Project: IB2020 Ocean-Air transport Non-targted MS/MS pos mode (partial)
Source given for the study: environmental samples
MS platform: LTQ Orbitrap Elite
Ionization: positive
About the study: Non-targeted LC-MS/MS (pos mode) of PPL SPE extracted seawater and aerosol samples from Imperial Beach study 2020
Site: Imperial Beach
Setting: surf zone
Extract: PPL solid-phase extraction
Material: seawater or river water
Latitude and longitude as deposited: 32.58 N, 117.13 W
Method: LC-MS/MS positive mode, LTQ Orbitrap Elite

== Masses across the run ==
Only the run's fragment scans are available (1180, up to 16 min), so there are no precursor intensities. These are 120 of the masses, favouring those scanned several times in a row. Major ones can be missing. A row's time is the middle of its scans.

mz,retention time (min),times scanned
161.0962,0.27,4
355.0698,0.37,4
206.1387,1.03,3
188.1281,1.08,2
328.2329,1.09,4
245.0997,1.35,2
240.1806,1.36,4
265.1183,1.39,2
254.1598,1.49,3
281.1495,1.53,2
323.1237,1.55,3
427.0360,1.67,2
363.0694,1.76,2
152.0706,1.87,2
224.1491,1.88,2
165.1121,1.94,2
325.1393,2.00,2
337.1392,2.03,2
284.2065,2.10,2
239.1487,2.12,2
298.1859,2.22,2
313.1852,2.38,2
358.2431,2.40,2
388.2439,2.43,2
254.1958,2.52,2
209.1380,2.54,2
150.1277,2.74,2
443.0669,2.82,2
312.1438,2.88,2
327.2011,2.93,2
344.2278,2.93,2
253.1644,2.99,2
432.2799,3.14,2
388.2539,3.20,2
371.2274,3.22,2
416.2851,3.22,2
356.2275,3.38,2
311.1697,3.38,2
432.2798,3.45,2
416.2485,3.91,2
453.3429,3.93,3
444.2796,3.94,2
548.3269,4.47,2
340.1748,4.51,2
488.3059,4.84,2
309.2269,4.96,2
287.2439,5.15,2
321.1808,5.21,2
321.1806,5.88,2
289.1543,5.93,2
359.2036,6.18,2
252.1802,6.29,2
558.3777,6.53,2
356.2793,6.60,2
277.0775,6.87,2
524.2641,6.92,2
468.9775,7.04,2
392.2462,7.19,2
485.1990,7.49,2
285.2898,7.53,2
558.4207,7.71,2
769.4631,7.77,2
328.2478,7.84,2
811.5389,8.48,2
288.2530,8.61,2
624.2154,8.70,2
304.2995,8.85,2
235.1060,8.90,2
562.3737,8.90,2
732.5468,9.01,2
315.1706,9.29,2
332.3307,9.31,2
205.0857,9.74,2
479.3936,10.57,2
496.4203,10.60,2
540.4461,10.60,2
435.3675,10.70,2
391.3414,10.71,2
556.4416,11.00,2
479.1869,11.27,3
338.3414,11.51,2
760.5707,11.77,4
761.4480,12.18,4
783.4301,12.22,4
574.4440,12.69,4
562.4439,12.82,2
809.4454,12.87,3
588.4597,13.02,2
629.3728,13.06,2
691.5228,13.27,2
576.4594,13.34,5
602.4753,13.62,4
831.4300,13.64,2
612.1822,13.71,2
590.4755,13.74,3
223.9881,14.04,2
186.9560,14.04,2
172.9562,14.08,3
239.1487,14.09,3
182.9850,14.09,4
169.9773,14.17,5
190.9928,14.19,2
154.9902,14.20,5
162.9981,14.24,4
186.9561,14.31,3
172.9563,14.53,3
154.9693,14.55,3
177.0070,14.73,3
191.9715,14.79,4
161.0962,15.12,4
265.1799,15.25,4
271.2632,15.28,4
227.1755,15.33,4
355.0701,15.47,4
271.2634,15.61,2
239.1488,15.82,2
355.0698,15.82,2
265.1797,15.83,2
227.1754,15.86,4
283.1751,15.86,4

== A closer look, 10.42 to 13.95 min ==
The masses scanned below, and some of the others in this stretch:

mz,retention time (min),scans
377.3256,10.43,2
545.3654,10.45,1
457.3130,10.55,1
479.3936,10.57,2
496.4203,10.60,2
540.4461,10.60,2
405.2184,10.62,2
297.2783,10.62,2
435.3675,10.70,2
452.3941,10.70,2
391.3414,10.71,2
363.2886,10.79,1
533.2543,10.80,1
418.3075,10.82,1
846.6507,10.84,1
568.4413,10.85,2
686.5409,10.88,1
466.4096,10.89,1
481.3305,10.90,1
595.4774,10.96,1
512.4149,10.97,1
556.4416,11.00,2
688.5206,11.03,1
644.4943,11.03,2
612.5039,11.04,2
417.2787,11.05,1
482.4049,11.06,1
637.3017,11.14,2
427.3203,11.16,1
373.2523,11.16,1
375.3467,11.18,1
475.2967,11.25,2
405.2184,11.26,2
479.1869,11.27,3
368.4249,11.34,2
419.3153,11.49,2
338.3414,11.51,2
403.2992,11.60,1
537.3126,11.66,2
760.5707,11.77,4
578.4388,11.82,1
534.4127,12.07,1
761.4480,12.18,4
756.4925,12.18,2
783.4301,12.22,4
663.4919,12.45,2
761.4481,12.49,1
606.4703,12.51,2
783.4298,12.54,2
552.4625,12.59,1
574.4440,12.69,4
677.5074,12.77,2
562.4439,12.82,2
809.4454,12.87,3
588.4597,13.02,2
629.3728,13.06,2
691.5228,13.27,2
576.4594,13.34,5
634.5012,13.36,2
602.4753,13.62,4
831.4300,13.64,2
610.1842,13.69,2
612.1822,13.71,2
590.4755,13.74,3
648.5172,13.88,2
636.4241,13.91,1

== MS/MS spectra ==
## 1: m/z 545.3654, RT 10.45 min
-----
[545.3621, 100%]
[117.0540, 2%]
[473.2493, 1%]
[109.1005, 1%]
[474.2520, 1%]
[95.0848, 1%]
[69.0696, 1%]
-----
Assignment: [M+Na]+ of C27H54O9; a weak lead is CCCCCCCCCCCCOCCOCCOCCOCCOCCOCCOCC(=O)OC or something close to it. Confidence 0.69. Likely class: Carboxylic acids and derivatives. Another ion of the same compound would help confirm this.
Peak assignments:
  69.0696 C5H9+
  95.0848 C7H11+
  109.1005 C8H13+
  117.0540 C5H9O3+
  545.3621 C27H54NaO9+ precursor

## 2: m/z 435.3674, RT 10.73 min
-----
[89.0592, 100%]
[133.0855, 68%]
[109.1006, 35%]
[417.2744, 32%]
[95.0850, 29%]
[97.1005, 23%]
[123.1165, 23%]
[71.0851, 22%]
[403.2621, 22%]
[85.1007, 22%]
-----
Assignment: Ion C24H51O6+, likely [M+H]+ of C24H50O6; structure open. Confidence 0.82.
Structure candidates for C24H50O6 [M+H]+, most likely first:
  38% CCCCCCCCCCCCCCOCCOCCOCCOCCOCCO
  3% CCCCCCCCCCOCCOCCOCCOCCOCCOCCCC
  59% none of these
Peak assignments:
  71.0851 C5H11+
  85.1007 C6H13+
  95.0850 C7H11+
  97.1005 C7H13+
  109.1006 C8H13+
  123.1165 C9H15+

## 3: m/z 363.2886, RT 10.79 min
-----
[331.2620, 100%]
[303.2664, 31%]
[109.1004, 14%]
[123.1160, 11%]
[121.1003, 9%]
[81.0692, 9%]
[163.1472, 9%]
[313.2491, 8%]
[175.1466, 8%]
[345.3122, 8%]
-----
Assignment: Composition C23H39O3+; not identified further. Confidence 1.00.
Peak assignments:
  81.0692 C6H9+
  109.1004 C8H13+
  121.1003 C9H13+
  123.1160 C9H15+
  163.1472 C12H19+
  175.1466 C13H19+
  303.2664 C21H35O+ (C2H4O2 lost)
  331.2620 C22H35O2+ (CH4O lost)

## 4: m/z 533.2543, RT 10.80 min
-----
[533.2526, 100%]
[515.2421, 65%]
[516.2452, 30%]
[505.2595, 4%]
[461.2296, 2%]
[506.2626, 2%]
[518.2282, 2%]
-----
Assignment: Best ion formula, uncertain: C33H33N4O3+. Confidence 0.60.
Peak assignments:
  515.2421 C33H31N4O2+ (H2O lost)
  533.2526 C33H33N4O3+ precursor

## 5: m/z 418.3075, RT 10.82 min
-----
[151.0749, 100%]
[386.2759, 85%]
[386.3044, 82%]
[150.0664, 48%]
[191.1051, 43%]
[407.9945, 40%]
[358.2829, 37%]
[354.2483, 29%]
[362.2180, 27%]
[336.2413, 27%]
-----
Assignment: Fragments with one fitting formula: 151.0749 C9H11O2+. No formula scored well. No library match.

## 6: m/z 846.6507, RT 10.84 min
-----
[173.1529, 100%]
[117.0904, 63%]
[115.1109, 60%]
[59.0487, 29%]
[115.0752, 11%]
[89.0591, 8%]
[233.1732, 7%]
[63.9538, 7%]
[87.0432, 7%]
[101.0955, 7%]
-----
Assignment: Ion C43H92NO14+, likely [M+NH4]+ of C43H88O14; structure open. Confidence 0.80. Likely class: Organooxygen compounds.
Structure candidates for C43H88O14 [M+NH4]+, most likely first:
  17% CCCCOCC(C)OCC(C)OCC(C)OCC(C)OCC(C)OCC(C)OCC(C)OCC(C)OCC(C)OCC(C)OCC(C)OCC(C)OCC(C)O (in silico)
  9% CCCCOC(C)COC(C)COC(C)COC(C)COC(C)COC(C)COC(C)COC(C)COC(C)COC(C)COC(C)COC(C)COC(C)CO
  74% none of these
Peak assignments:
  59.0487 C3H7O+
  87.0432 C4H7O2+
  89.0591 C4H9O2+
  101.0955 C6H13O+
  115.0752 C6H11O2+
  115.1109 C7H15O+
  117.0904 C6H13O2+
  173.1529 C10H21O2+
  233.1732 C12H25O4+

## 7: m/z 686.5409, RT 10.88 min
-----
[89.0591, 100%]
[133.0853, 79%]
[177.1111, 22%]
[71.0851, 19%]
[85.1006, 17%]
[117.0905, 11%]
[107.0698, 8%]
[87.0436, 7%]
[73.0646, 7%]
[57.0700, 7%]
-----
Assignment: [M+NH4]+ of C35H72O11; a weak lead is CCCCCCCCCCCCCCCOCCOCCOCCOCCOCCOCCOCCOCCOCCOCCO or something close to it. Confidence 0.52. Likely class: Organooxygen compounds.
Structure candidates for C35H72O11 [M+NH4]+, most likely first:
  40% CCCCCCCCCCCCCCCOCCOCCOCCOCCOCCOCCOCCOCCOCCOCCO
  60% none of these
Peak assignments:
  57.0700 C4H9+
  71.0851 C5H11+
  73.0646 C4H9O+
  85.1006 C6H13+
  87.0436 C4H7O2+
  89.0591 C4H9O2+
  107.0698 C4H11O3+
  117.0905 C6H13O2+
  133.0853 C6H13O3+
  177.1111 C8H17O4+

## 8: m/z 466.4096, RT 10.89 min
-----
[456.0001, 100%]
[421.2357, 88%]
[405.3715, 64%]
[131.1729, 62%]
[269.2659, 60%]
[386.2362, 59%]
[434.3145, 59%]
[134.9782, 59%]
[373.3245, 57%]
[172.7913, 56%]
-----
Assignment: Composition C25H56NO6+; not identified further. This scan alone may not settle the call.

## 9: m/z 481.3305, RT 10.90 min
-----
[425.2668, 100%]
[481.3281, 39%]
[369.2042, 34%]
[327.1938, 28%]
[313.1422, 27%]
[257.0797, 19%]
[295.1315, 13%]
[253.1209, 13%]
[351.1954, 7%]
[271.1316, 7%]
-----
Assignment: Best ion formula, uncertain: C31H45O4+. Confidence 0.78.
Peak assignments:
  253.1209 C17H17O2+
  257.0797 C15H13O4+
  271.1316 C17H19O3+
  295.1315 C19H19O3+
  313.1422 C19H21O4+
  327.1938 C21H27O3+
  369.2042 C23H29O4+
  425.2668 C27H37O4+ (C4H8 lost)
  481.3281 C31H45O4+ precursor

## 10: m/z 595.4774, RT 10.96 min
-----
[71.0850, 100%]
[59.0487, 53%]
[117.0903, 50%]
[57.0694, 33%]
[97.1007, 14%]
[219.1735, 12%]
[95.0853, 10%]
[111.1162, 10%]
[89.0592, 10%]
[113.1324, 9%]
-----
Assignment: Ion C32H67O9+, likely [M+H]+ of C32H66O9; structure open. Confidence 0.76. Likely class: Organooxygen compounds. This scan alone may not settle the call.
Peak assignments:
  57.0694 C4H9+
  59.0487 C3H7O+
  71.0850 C5H11+
  95.0853 C7H11+
  97.1007 C7H13+
  111.1162 C8H15+
  113.1324 C8H17+
  117.0903 C6H13O2+
  219.1735 C15H23O+

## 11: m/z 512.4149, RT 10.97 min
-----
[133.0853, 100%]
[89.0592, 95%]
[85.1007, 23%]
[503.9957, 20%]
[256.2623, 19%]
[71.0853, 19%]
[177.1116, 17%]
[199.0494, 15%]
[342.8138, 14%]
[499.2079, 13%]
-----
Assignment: Ion C26H58NO8+, likely [M+NH4]+ of C26H54O8; structure open. Confidence 0.74.
Structure candidates for C26H54O8 [M+NH4]+, most likely first:
  34% Dodecylheptaglycol, CCCCCCCCCCCCOCCOCCOCCOCCOCCOCCOCCO
  66% none of these
Peak assignments:
  71.0853 C5H11+
  85.1007 C6H13+
  89.0592 C4H9O2+
  133.0853 C6H13O3+
  177.1116 C8H17O4+
  256.2623 C16H34NO+

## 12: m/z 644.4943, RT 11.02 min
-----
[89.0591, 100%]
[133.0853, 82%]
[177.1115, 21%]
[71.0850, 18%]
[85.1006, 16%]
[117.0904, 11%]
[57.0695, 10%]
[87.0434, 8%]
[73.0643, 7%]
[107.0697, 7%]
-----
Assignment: [M+NH4]+ of C32H66O11; a weak lead is CCCCCCCCCCCCOCCOCCOCCOCCOCCOCCOCCOCCOCCOCCO or something close to it. Confidence 0.53. Likely class: Organooxygen compounds.
Peak assignments:
  57.0695 C4H9+
  71.0850 C5H11+
  73.0643 C4H9O+
  85.1006 C6H13+
  87.0434 C4H7O2+
  89.0591 C4H9O2+
  107.0697 C4H11O3+
  117.0904 C6H13O2+
  133.0853 C6H13O3+
  177.1115 C8H17O4+

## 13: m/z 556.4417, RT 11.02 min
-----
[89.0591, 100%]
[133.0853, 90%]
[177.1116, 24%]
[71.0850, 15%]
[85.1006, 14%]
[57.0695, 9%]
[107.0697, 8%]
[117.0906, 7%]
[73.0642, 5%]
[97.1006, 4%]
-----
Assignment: [M+NH4]+ of C28H58O9; a weak lead is Octaethylene glycol monododecyl ether, CCCCCCCCCCCCOCCOCCOCCOCCOCCOCCOCCOCCO or something close to it. Confidence 0.57. Likely class: Organooxygen compounds.
Peak assignments:
  57.0695 C4H9+
  71.0850 C5H11+
  73.0642 C4H9O+
  85.1006 C6H13+
  89.0591 C4H9O2+
  97.1006 C7H13+
  107.0697 C4H11O3+
  117.0906 C6H13O2+
  133.0853 C6H13O3+
  177.1116 C8H17O4+

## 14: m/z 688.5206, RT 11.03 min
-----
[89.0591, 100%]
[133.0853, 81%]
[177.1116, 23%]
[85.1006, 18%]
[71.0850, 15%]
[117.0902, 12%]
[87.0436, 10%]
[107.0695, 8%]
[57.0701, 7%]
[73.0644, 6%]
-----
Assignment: [M+NH4]+ of C34H70O12; a weak lead is CCCCCCCCCCCCOCCOCCOCCOCCOCCOCCOCCOCCOCCOCCOCCO or something close to it. Confidence 0.56. Likely class: Organooxygen compounds.
Peak assignments:
  57.0701 C4H9+
  71.0850 C5H11+
  73.0644 C4H9O+
  85.1006 C6H13+
  87.0436 C4H7O2+
  89.0591 C4H9O2+
  107.0695 C4H11O3+
  117.0902 C6H13O2+
  133.0853 C6H13O3+
  177.1116 C8H17O4+

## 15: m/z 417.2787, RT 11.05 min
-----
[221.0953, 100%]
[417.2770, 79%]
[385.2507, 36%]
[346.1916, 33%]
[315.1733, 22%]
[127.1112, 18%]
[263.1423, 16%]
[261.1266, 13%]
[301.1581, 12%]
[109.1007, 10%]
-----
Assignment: Precursor loses CH4O to 385.2507. Candidate ion formulas, none certain: C29H37O2+ 0.82. Assuming C29H37O2+: peaks explained: 385.2507 C28H33O+, 315.1733 C23H23O+, 301.1581 C22H21O+, 263.1423 C19H19O+, 261.1266 C19H17O+, 221.0953 C16H13O+, 127.1112 C8H15O+, 109.1007 C8H13+. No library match.

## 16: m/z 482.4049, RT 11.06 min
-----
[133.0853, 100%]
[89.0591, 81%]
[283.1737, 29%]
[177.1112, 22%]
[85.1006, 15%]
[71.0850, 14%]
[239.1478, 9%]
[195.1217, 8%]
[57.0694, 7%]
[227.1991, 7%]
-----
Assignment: Ion C25H56NO7+, likely [M+NH4]+ of C25H52O7; structure open. Confidence 0.86. Likely class: Organooxygen compounds.
Structure candidates for C25H52O7 [M+NH4]+, most likely first:
  27% CCCCCCCCCCCCCOCCOCCOCCOCCOCCOCCO
  8% CCCCCCCCCCCC(C)OCCOCCOCCOCCOCCOCCO (in silico)
  65% none of these
Peak assignments:
  57.0694 C4H9+
  71.0850 C5H11+
  85.1006 C6H13+
  195.1217 C8H19O5+
  227.1991 C14H27O2+
  239.1478 C10H23O6+
  283.1737 C12H27O7+

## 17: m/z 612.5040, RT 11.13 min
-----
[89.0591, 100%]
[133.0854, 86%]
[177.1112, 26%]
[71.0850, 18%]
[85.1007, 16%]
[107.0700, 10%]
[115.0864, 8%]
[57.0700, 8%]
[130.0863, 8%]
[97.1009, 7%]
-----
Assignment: Elutes with scan 10, and the two masses fit one molecule, C32H66O9, as [M+H]+ there and [M+NH4]+ here. [M+NH4]+ of C32H66O9; a weak lead is CCCCCCCCCCCCCCCCOCCOCCOCCOCCOCCOCCOCCOCCO or something close to it. Confidence 0.69. Likely class: Organooxygen compounds.
Peak assignments:
  57.0700 C4H9+
  71.0850 C5H11+
  85.1007 C6H13+
  97.1009 C7H13+
  107.0700 C4H11O3+

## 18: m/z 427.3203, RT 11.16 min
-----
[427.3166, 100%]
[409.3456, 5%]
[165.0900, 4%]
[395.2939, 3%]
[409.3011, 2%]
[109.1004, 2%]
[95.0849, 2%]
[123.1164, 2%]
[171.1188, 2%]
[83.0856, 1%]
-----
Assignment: Best ion formula, uncertain: C28H43O3+. Confidence 0.84.
Peak assignments:
  83.0856 C6H11+
  95.0849 C7H11+
  109.1004 C8H13+
  123.1164 C9H15+
  165.0900 C10H13O2+
  395.2939 C27H39O2+ (CH4O lost)
  427.3166 C28H43O3+ precursor

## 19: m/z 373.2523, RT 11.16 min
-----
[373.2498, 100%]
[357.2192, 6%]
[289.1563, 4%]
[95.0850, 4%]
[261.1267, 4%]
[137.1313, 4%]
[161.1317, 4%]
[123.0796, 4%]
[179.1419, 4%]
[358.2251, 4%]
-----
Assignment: Composition C27H33O+; not identified further. This scan alone may not settle the call. Confidence 0.90.
Peak assignments:
  95.0850 C7H11+
  123.0796 C8H11O+
  137.1313 C10H17+
  161.1317 C12H17+
  179.1419 C12H19O+
  261.1267 C19H17O+
  357.2192 C26H29O+ (CH4 lost)
  373.2498 C27H33O+ precursor

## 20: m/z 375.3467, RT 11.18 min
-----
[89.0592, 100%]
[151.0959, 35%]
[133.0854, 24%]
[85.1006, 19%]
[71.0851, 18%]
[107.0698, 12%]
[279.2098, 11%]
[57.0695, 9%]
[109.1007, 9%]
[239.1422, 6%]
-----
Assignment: [M+H]+ of C22H46O4; a weak lead is 2-[2-(2-hexadecoxyethoxy)ethoxy]ethanol, CCCCCCCCCCCCCCCCOCCOCCOCCO or something close to it. Confidence 0.67. Likely class: Organooxygen compounds.
Peak assignments:
  57.0695 C4H9+
  71.0851 C5H11+
  85.1006 C6H13+
  107.0698 C4H11O3+
  109.1007 C8H13+
  151.0959 C6H15O4+

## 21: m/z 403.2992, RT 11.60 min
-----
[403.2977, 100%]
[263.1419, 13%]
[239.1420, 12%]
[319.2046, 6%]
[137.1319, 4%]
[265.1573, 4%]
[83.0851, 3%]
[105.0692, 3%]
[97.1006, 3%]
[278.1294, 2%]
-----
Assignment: Level 4: C29H39O+.
Peak assignments:
  83.0851 C6H11+
  97.1006 C7H13+
  105.0692 C8H9+
  137.1319 C10H17+
  239.1420 C17H19O+
  263.1419 C19H19O+
  265.1573 C19H21O+
  319.2046 C23H27O+ (C6H12 lost)
  403.2977 C29H39O+ precursor

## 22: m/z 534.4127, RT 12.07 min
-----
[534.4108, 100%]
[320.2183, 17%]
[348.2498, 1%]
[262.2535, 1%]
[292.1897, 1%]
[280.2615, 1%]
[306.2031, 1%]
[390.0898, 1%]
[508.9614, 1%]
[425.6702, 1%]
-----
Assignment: Ion C30H57NNaO5+, likely [M+Na]+ of C30H57NO5; structure open. Confidence 0.98. Likely class: Carboxylic acids and derivatives.
Structure candidates for C30H57NO5 [M+Na]+, most likely first:
  21% 2-(8-tridecanoyloxypentadecanoylamino)acetic acid, CCCCCCCCCCCCC(=O)OC(CCCCCCC)CCCCCCC(=O)NCC(=O)O
  4% CC(C)CCCCCCCCCC(=O)OC(CCCCCCCCCC(C)C)CC(=O)NCC(=O)O (in silico)
  3% 5-dodecoxy-5-oxo-2-(tridecanoylamino)pentanoic acid, CCCCCCCCCCCCOC(=O)CCC(NC(=O)CCCCCCCCCCCC)C(=O)O
  72% none of these
Peak assignments:
  280.2615 C18H34NO+
  292.1897 C17H26NO3+
  306.2031 C16H29NNaO3+
  320.2183 C17H31NNaO3+
  348.2498 C19H35NNaO3+
  534.4108 C30H57NNaO5+ precursor

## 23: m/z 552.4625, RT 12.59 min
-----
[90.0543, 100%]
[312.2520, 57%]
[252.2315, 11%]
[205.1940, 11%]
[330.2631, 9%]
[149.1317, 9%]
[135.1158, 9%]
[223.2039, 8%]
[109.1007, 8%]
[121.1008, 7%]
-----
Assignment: Ion C33H62NO5+, likely [M+H]+ of C33H61NO5; structure open. Confidence 0.98. Likely class: Carboxylic acids and derivatives.
Structure candidates for C33H61NO5 [M+H]+, most likely first:
  15% COC(=O)CNC(=O)CC(CCCCCCCCCC(C)C)OC(=O)CCC=CCCCCCCCC(C)C (in silico)
  85% none of these
Peak assignments:
  90.0543 C3H8NO2+
  109.1007 C8H13+
  121.1008 C9H13+
  135.1158 C10H15+
  149.1317 C11H17+
  205.1940 C15H25+
  223.2039 C15H27O+
  252.2315 C16H30NO+
  312.2520 C18H34NO3+
  330.2631 C18H36NO4+

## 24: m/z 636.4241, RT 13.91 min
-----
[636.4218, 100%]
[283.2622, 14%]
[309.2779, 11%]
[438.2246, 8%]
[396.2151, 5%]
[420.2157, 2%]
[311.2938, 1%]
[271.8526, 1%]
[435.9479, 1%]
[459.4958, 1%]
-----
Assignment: Candidate ion formulas, none certain: C39H58NO6+ 0.16. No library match.

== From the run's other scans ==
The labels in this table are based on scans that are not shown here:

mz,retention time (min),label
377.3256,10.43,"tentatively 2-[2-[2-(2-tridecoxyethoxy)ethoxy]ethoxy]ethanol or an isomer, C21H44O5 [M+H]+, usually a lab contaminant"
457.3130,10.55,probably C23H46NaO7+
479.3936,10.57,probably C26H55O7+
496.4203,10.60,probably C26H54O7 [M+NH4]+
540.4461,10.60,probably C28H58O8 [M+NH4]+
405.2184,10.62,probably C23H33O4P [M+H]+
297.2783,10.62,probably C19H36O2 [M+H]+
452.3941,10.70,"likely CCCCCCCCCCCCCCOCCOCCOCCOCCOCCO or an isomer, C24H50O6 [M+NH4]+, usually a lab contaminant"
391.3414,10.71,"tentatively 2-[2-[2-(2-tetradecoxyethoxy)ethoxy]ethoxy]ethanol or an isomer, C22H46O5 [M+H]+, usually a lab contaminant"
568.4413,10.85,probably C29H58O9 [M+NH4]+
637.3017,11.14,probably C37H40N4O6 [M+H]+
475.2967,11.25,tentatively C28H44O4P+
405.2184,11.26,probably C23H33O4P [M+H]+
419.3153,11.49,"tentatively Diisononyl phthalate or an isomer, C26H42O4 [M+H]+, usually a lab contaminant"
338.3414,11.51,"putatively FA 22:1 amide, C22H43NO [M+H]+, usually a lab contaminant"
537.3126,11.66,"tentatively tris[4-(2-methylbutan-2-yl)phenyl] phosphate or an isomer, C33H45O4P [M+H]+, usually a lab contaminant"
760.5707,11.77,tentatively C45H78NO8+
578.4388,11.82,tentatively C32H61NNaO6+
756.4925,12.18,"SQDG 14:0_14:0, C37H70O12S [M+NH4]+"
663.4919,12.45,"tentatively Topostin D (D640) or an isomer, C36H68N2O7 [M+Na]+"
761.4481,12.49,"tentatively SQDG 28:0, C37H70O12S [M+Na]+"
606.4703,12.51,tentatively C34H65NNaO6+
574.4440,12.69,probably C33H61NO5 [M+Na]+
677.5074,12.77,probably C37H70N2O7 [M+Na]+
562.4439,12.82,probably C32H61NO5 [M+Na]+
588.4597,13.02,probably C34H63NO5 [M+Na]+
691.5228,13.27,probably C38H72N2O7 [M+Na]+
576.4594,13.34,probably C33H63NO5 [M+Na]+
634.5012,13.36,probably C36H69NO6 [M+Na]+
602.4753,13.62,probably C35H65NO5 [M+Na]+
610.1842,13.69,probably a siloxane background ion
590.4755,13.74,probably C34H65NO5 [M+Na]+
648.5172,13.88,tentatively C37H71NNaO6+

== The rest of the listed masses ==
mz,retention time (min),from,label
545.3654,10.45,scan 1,"tentatively CCCCCCCCCCCCOCCOCCOCCOCCOCCOCCOCC(=O)OC or an isomer, C27H54O9 [M+Na]+, usually a lab contaminant"
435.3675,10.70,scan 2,probably C24H50O6 [M+H]+
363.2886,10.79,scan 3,C23H39O3+
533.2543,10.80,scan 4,tentatively C33H33N4O3+
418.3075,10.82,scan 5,unlabelled
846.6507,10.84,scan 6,probably C43H88O14 [M+NH4]+
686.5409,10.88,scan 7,"tentatively CCCCCCCCCCCCCCCOCCOCCOCCOCCOCCOCCOCCOCCOCCOCCO or an isomer, C35H72O11 [M+NH4]+, usually a lab contaminant"
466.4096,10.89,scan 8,probably C25H56NO6+
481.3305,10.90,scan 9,tentatively C31H45O4+
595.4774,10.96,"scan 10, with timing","probably [M+H]+ of the molecule that gives 612.5039 (tentatively CCCCCCCCCCCCCCCCOCCOCCOCCOCCOCCOCCOCCOCCO or an isomer), usually a lab contaminant"
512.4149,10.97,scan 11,"probably C26H54O8 [M+NH4]+, in a PEG-type series, so probably a contaminant"
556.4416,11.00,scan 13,"tentatively Octaethylene glycol monododecyl ether or an isomer, C28H58O9 [M+NH4]+, usually a lab contaminant"
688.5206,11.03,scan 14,"tentatively CCCCCCCCCCCCOCCOCCOCCOCCOCCOCCOCCOCCOCCOCCOCCO or an isomer, C34H70O12 [M+NH4]+, usually a lab contaminant"
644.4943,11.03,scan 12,"tentatively CCCCCCCCCCCCOCCOCCOCCOCCOCCOCCOCCOCCOCCOCCO or an isomer, C32H66O11 [M+NH4]+, usually a lab contaminant"
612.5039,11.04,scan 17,"tentatively CCCCCCCCCCCCCCCCOCCOCCOCCOCCOCCOCCOCCOCCO or an isomer, C32H66O9 [M+NH4]+, usually a lab contaminant"
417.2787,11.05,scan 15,unlabelled
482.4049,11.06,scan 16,probably C25H52O7 [M+NH4]+
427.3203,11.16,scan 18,tentatively C28H43O3+
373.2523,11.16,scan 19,probably C27H33O+
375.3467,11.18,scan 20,"tentatively 2-[2-(2-hexadecoxyethoxy)ethoxy]ethanol or an isomer, C22H46O4 [M+H]+, usually a lab contaminant"
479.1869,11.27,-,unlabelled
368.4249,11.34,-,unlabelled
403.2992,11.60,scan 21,C29H39O+
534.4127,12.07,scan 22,probably C30H57NO5 [M+Na]+
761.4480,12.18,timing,probably [M+Na]+ of the molecule that gives 756.4925 (SQDG 14:0_14:0)
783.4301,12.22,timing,probably [M+2Na-H]+ of the molecule that gives 756.4925 (SQDG 14:0_14:0)
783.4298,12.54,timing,probably [M+2Na-H]+ of the molecule that gives 761.4481 (tentatively SQDG 28:0)
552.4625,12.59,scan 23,probably C33H61NO5 [M+H]+
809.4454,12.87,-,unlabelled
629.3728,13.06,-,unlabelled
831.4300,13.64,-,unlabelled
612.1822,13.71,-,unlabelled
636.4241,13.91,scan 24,unlabelled

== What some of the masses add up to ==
- At 11.04 min, 2 masses probably come from one molecule, tentatively CCCCCCCCCCCCCCCCOCCOCCOCCOCCOCCOCCOCCOCCO or an isomer (C32H66O9), usually a lab contaminant: 612.5039 [M+NH4]+ and 595.4774 [M+H]+.
- At 12.18 min, 3 masses probably come from one molecule, SQDG 14:0_14:0 (C37H70O12S): 756.4925 [M+NH4]+, 761.4480 [M+Na]+ and 783.4301 [M+2Na-H]+.
- At 12.49 min, 2 masses probably come from one molecule, tentatively SQDG 28:0 (C37H70O12S): 761.4481 [M+Na]+ and 783.4298 [M+2Na-H]+.